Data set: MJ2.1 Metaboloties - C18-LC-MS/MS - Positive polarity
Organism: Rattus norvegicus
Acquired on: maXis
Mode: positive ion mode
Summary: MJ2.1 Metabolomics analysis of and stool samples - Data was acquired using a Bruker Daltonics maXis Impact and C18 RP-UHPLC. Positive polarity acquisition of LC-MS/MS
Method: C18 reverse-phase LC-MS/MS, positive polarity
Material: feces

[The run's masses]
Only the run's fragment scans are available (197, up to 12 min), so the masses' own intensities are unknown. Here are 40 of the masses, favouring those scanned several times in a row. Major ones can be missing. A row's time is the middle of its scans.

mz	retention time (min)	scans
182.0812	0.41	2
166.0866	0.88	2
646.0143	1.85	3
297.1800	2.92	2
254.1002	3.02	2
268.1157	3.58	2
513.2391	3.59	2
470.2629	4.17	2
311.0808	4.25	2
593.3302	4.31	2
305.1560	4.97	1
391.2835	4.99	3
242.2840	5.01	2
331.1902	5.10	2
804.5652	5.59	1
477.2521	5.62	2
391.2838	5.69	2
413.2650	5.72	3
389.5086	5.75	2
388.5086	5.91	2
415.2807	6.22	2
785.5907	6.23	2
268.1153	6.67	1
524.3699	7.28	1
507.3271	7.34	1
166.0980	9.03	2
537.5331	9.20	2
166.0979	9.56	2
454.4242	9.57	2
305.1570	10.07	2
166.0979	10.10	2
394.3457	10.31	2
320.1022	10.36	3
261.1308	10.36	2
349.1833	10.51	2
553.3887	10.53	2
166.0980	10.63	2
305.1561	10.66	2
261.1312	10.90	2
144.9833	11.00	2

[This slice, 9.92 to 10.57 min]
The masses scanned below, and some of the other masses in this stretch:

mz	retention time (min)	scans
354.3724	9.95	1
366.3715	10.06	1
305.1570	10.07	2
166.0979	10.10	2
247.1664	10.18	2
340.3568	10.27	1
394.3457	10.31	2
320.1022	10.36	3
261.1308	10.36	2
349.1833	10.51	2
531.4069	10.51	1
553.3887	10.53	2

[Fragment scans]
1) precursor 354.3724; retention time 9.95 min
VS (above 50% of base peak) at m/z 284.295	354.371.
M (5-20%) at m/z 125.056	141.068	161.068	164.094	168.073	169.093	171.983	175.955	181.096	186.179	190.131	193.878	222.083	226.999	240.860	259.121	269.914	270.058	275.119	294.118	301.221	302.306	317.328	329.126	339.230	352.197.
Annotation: Ion formula probably C23H48NO+. Much of the strong signal is not assigned to this ion.

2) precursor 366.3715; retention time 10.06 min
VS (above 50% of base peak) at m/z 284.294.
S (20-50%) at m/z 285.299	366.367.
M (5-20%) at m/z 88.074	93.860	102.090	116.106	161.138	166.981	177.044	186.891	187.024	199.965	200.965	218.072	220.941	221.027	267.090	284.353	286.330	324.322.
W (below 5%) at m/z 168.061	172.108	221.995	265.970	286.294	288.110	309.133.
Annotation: Ion formula probably C24H48NO+. Estimated probability 0.59.
Fragment ions:
- 116.106 C6H14NO+
- 284.294 C18H38NO+ (C6H10 lost)

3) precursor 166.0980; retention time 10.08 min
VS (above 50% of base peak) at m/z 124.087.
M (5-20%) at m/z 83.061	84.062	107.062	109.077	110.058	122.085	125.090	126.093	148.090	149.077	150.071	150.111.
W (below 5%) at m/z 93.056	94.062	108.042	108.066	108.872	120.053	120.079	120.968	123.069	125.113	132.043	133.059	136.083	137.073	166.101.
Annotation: Likely formula C8H11N3O ([M+H]+, ion C8H12N3O+). A better scan would help confirm this. Estimated probability 0.81.
Fragment ions:
- 83.061 C4H7N2+ (C4H5NO lost)
- 124.087 C6H10N3+ (C2H2O lost)
Chance of each structure for C8H11N3O [M+H]+:
- CC(=O)Nc1cc(C)cc(N)n1 (in silico): 0.04
- CC(=O)Nc1ccc(C)c(N)n1 (in silico): 0.04
- CC(=O)Nc1nc(N)ccc1C (in silico): 0.04
- something else: 0.88

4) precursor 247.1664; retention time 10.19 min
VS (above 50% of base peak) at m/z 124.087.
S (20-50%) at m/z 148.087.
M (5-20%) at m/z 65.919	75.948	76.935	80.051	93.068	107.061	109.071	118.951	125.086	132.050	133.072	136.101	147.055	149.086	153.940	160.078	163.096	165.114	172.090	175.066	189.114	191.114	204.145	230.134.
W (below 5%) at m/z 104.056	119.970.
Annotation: Ion formula probably C12H19N6+. A better scan would help confirm this. Estimated probability 0.83.
Fragment ions:
- 107.061 C6H7N2+
- 124.087 C6H10N3+
- 148.087 C8H10N3+ (C4H9N3 lost)
- 165.114 C8H13N4+ (C4H6N2 lost)
- 189.114 C10H13N4+ (C2H6N2 lost)

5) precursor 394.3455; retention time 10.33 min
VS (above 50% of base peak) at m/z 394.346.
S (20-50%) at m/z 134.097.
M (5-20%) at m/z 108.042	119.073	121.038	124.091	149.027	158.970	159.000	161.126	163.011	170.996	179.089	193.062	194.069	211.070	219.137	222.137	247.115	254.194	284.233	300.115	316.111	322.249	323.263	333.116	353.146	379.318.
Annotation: Ion formula C28H44N+; adduct and structure open. A better scan would help confirm this.

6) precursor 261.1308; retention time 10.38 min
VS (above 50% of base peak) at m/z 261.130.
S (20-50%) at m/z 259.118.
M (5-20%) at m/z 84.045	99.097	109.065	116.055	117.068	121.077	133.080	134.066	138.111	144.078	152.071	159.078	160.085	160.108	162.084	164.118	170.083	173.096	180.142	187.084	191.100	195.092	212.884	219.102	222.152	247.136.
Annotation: Small ions: 164.118 C9H14N3+, 160.108 C6H14N3O2+, 152.071 C8H10NO2+, 109.065 C7H9O+.

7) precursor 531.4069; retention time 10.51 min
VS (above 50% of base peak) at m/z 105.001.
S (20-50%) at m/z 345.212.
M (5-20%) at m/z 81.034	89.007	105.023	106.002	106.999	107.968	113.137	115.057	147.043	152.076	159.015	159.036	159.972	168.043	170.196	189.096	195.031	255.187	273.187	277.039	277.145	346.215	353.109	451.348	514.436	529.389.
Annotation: Ion formula C30H59O5S+; adduct and structure open. A better scan would help confirm this.

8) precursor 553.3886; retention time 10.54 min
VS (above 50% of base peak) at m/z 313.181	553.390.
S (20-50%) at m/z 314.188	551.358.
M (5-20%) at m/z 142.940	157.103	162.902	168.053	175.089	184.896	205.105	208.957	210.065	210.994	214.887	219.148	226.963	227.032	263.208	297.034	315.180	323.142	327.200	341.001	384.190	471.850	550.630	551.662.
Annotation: Ion formula probably C35H53O5+.

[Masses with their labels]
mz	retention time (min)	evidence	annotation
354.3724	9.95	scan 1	tentatively C23H48NO+ (the spectrum may be mixed)
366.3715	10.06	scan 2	tentatively C24H48NO+
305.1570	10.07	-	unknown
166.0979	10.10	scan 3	probably C8H11N3O [M+H]+
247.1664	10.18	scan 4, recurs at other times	tentatively C12H19N6+ (perhaps background, or a peak's tail)
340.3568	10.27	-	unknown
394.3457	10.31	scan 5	probably C28H44N+
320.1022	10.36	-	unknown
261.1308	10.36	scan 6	unknown
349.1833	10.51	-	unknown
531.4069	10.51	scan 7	probably C30H59O5S+
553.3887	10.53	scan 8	tentatively C35H53O5+